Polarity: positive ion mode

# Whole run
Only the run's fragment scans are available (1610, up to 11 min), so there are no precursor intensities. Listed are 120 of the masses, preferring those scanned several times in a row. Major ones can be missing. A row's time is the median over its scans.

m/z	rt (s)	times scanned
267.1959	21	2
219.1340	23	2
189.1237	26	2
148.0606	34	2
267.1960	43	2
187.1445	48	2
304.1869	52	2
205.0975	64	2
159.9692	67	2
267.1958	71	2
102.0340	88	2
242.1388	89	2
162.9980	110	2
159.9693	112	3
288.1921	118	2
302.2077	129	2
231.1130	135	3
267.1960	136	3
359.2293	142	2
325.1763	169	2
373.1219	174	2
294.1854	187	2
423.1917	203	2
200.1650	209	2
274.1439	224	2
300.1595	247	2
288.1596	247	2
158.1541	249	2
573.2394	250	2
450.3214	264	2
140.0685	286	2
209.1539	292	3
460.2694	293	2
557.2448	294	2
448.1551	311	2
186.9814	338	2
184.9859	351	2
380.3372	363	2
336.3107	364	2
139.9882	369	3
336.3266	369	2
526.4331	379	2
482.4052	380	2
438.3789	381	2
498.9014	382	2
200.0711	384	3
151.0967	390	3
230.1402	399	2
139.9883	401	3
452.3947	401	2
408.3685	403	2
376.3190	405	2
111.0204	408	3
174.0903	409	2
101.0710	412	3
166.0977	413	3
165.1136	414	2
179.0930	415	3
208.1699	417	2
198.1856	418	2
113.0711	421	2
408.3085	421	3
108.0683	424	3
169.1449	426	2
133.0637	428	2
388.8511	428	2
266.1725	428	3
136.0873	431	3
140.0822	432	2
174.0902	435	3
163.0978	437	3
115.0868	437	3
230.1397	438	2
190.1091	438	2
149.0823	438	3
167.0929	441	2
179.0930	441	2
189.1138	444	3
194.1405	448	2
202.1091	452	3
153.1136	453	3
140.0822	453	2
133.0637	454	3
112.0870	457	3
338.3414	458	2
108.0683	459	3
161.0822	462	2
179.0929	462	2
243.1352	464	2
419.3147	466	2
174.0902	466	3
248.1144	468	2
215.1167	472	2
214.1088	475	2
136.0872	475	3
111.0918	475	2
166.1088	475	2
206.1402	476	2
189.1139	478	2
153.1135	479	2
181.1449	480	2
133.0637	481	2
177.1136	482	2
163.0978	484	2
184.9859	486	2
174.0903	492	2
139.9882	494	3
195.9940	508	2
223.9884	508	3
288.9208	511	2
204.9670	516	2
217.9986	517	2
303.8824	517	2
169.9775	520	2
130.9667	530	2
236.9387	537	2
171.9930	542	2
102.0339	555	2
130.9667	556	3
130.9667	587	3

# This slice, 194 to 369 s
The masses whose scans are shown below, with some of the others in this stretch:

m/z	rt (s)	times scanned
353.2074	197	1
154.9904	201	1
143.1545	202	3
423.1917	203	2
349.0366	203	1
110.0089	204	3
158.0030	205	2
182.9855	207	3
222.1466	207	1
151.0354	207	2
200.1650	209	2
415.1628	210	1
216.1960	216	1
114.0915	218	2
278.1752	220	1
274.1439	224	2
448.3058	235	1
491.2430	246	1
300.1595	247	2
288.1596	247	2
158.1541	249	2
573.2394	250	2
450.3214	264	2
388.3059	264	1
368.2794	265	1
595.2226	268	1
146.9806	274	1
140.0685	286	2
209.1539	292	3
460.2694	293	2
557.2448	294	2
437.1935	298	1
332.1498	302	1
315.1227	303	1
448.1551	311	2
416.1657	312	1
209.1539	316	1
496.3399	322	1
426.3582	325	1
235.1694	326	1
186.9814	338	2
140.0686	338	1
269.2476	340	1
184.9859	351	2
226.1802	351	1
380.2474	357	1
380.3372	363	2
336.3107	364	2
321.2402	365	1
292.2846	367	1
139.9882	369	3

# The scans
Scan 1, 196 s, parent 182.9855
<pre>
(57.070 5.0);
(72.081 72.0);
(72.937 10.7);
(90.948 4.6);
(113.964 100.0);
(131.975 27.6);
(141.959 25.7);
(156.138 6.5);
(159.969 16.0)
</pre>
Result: Probably not a sample metabolite as such: iron adduct ion, FeC5H7N2O2+.

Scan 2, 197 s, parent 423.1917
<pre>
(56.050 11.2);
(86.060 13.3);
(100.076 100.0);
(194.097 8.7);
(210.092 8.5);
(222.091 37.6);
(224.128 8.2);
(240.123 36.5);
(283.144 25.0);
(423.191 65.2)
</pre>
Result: [M+H]+ of C24H26N2O5; a weak lead is COc1cc(O)ccc1OCCNCC(O)COc1cccc2[nH]c3ccccc3c12 or something close to it. Likely class: Indoles and derivatives.
Peaks: m/z 423.191 C24H27N2O5+ precursor | m/z 283.144 C17H19N2O2+ | m/z 240.123 C12H18NO4+ | m/z 224.128 C12H18NO3+ | m/z 222.091 C15H12NO+ | m/z 210.092 C14H12NO+ | m/z 194.097 C14H12N+ | m/z 100.076 C5H10NO+ | m/z 86.060 C4H8NO+ | m/z 56.050 C3H6N+
Ranked candidates for C24H26N2O5 [M+H]+: COc1cc(O)ccc1OCCNCC(O)COc1cccc2[nH]c3ccccc3c12 0.42 | COc1ccc(O)cc1OCCNCC(O)COc1cccc2[nH]c3ccccc3c12 0.21 | COc1ccccc1OCCNCC(O)COc1ccc(O)c2[nH]c3ccccc3c12 0.04 | other 0.33

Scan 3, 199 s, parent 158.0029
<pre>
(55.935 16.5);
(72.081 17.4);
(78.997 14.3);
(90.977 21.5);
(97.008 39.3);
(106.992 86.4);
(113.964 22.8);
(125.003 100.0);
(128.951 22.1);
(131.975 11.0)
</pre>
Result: Unassigned.

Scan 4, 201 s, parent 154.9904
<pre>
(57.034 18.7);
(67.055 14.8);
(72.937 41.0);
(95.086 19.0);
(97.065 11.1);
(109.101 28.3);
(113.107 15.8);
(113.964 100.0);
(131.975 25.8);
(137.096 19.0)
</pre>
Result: Probably not a sample metabolite as such: iron adduct ion, FeC4H7N2O+.

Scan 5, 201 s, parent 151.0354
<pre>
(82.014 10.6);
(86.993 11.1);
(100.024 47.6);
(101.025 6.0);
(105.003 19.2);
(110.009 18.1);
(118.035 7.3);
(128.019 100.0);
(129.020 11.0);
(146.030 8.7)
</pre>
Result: Probably not a sample metabolite as such: magnesium adduct ion, MgC5H7N2O2+.

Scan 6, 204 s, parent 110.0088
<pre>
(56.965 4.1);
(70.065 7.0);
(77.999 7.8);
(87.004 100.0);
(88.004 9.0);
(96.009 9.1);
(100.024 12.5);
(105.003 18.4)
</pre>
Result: Probably not a sample metabolite as such: magnesium adduct ion, MgC3H4NO2+.

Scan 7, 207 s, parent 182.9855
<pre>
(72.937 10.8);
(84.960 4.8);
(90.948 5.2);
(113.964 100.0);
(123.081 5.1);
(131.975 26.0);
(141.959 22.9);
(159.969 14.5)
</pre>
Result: Likely inorganic or metal-containing ion.

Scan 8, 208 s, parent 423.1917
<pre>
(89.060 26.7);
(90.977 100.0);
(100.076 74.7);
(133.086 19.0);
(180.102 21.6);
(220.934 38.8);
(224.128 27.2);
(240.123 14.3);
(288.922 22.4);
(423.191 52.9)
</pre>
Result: Ion formula probably C24H27N2O5+.
Peaks: m/z 423.191 C24H27N2O5+ precursor | m/z 240.123 C12H18NO4+ | m/z 224.128 C12H18NO3+ | m/z 180.102 C10H14NO2+ | m/z 100.076 C5H10NO+
Ranked candidates for C24H26N2O5 [M+H]+: COc1cc(O)ccc1OCCNCC(O)COc1cccc2[nH]c3ccccc3c12 0.32 | COc1ccccc1OCCNCC(O)COc1ccc(O)c2[nH]c3ccccc3c12 0.06 | COc1ccc(O)cc1OCCNCC(O)COc1cccc2[nH]c3ccccc3c12 0.05 | COc1ccccc1OCCNCC(O)COc1c(O)ccc2[nH]c3ccccc3c12 0.03 | other 0.54

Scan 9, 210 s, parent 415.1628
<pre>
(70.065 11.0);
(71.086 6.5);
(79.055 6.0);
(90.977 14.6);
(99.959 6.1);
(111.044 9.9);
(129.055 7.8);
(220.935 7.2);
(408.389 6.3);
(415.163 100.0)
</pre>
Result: Ion formula C23H24N2NaO4+; adduct and structure open. This ion alone may not settle the call.

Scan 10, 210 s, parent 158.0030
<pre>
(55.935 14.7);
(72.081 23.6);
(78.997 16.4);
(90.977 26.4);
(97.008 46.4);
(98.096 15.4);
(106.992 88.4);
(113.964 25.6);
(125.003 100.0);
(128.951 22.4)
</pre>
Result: Unknown.

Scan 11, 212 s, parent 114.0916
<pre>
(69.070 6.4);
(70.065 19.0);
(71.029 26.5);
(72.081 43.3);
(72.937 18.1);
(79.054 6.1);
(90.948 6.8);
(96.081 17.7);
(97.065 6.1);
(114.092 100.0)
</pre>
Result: Likely formula C6H11NO ([M+H]+, ion C6H12NO+).
Peaks: m/z 114.092 C6H12NO+ precursor | m/z 97.065 C6H9O+ | m/z 96.081 C6H10N+ | m/z 79.054 C6H7+ | m/z 72.081 C4H10N+ | m/z 70.065 C4H8N+ | m/z 69.070 C5H9+
Ranked candidates for C6H11NO [M+H]+: 3-iminohexan-2-one, CCCC(=N)C(C)=O 0.08 | 2-Acetylpyrrolidine, CC(=O)C1CCCN1 0.05 | 5-iminohexan-2-one, CC(=N)CCC(C)=O 0.03 | other 0.84

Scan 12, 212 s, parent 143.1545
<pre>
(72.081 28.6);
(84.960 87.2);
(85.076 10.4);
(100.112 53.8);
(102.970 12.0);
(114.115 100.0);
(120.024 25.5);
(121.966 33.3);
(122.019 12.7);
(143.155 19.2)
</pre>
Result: Likely formula C8H18N2 ([M+H]+, ion C8H19N2+).
Peaks: m/z 143.155 C8H19N2+ precursor | m/z 100.112 C6H14N+ | m/z 85.076 C4H9N2+ | m/z 72.081 C4H10N+

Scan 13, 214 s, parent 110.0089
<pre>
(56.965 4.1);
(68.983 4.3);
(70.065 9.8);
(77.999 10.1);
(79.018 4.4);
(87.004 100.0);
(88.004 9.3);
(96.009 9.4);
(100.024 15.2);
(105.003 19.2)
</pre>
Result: Probably not a sample metabolite as such: magnesium adduct ion, MgC3H4NO2+.

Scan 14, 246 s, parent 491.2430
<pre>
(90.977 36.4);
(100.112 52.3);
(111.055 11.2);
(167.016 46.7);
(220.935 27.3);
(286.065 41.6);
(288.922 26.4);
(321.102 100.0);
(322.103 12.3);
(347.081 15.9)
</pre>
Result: Ion formula probably C23H35N6O4S+.
Peaks: m/z 347.081 C15H15N4O4S+ | m/z 321.102 C14H17N4O3S+ | m/z 286.065 C14H12N3O2S+ | m/z 167.016 C8H7O2S+ | m/z 111.055 C5H7N2O+ | m/z 100.112 C6H14N+

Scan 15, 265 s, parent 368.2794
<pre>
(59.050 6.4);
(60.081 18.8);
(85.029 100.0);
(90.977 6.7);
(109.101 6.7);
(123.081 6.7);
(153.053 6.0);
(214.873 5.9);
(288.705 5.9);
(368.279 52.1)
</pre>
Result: Ion formula C21H38NO4+; adduct and structure open. Likely class: Fatty Acyls. This scan alone may not settle the call.
Peaks: m/z 368.279 C21H38NO4+ precursor | m/z 123.081 C8H11O+ | m/z 109.101 C8H13+ | m/z 85.029 C4H5O2+ | m/z 60.081 C3H10N+ | m/z 59.050 C3H7O+

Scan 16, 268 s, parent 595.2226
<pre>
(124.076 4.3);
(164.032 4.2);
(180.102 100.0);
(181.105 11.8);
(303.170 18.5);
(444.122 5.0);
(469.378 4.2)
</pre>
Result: Ion formula probably C33H33FN2NaO6+. This ion alone may not settle the call.
Peaks: m/z 180.102 C10H14NO2+ | m/z 164.032 C6H7NNaO3+

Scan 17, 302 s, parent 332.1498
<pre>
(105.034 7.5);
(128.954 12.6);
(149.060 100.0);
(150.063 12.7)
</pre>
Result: Ion formula probably C18H22NO5+. This ion alone may not settle the call.
Peaks: m/z 149.060 C9H9O2+ | m/z 105.034 C7H5O+

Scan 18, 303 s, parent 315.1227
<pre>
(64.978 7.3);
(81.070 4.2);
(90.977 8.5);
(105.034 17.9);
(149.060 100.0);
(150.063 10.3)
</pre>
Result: [M+H]+ of C18H18O5, probably Diethylene glycol dibenzoate, O=C(OCCOCCOC(=O)c1ccccc1)c1ccccc1.
Peaks: m/z 149.060 C9H9O2+ (piece *CCOC(=O)c1ccccc1) | m/z 105.034 C7H5O+ benzoyl | m/z 81.070 C6H9+
Ranked candidates for C18H18O5 [M+H]+: Diethylene glycol dibenzoate, O=C(OCCOCCOC(=O)c1ccccc1)c1ccccc1 0.82 | other 0.18

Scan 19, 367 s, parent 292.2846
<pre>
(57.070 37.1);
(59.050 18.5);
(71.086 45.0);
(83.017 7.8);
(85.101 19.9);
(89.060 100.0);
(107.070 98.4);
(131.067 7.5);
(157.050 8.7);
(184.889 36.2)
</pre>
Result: Likely 2-(2-dodecoxyethoxy)ethanol, CCCCCCCCCCCCOCCOCCO or a close isomer (C16H34O3, [M+NH4]+).
Peaks: m/z 107.070 C4H11O3+ | m/z 85.101 C6H13+ | m/z 71.086 C5H11+ | m/z 59.050 C3H7O+ | m/z 57.070 C4H9+

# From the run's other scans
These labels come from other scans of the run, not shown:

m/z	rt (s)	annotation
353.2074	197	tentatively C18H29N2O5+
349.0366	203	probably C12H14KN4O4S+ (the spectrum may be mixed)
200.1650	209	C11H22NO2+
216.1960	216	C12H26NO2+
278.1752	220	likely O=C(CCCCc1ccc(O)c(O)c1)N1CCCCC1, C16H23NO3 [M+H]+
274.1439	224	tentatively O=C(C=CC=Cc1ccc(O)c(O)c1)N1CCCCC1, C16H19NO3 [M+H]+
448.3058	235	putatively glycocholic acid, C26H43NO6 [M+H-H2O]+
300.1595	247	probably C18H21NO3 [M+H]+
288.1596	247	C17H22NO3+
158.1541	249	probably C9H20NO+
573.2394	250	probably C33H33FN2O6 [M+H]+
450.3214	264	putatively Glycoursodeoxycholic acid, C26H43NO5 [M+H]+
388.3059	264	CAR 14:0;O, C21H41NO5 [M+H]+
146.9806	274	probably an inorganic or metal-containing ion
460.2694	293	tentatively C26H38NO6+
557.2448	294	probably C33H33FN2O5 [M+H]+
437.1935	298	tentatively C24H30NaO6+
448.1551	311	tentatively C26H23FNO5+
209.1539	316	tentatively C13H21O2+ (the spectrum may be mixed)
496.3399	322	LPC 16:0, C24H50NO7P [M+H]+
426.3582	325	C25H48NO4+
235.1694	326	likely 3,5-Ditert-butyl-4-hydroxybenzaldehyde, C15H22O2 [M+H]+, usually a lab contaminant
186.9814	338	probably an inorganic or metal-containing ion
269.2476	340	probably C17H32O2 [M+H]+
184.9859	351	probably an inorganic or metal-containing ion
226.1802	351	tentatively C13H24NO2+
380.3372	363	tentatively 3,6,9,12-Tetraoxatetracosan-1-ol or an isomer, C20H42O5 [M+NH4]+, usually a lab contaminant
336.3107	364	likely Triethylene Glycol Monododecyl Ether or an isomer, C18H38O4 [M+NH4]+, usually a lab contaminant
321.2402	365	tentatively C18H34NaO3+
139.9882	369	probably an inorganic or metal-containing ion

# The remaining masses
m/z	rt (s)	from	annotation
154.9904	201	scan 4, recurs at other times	probably an iron adduct ion (perhaps background, or a peak's tail)
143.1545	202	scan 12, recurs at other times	probably C8H18N2 [M+H]+ (perhaps background, or a peak's tail)
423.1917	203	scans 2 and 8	tentatively COc1cc(O)ccc1OCCNCC(O)COc1cccc2[nH]c3ccccc3c12 or an isomer, C24H26N2O5 [M+H]+
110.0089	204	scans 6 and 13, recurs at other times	probably a magnesium adduct ion (perhaps background, or a peak's tail)
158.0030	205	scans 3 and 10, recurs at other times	unassigned (perhaps background, or a peak's tail)
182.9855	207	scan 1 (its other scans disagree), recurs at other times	probably an iron adduct ion (perhaps background, or a peak's tail)
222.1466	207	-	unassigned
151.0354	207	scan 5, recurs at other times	probably a magnesium adduct ion (perhaps background, or a peak's tail)
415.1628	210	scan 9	probably C23H24N2NaO4+
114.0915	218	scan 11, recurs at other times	probably C6H11NO [M+H]+ (perhaps background, or a peak's tail)
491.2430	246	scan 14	tentatively C23H35N6O4S+
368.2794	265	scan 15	probably C21H38NO4+
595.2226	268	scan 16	tentatively C33H33FN2NaO6+
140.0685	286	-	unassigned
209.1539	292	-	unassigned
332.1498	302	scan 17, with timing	probably [M+NH4]+ of the molecule that gives 315.1227 (likely Diethylene glycol dibenzoate), usually a lab contaminant
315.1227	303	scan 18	likely Diethylene glycol dibenzoate, C18H18O5 [M+H]+, usually a lab contaminant
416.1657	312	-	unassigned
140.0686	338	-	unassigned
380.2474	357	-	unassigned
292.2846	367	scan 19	likely 2-(2-dodecoxyethoxy)ethanol or an isomer, C16H34O3 [M+NH4]+, usually a lab contaminant

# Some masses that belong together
- At 303 s, 2 masses probably come from one molecule, likely Diethylene glycol dibenzoate (C18H18O5), usually a lab contaminant: 315.1227 [M+H]+ and 332.1498 [M+NH4]+.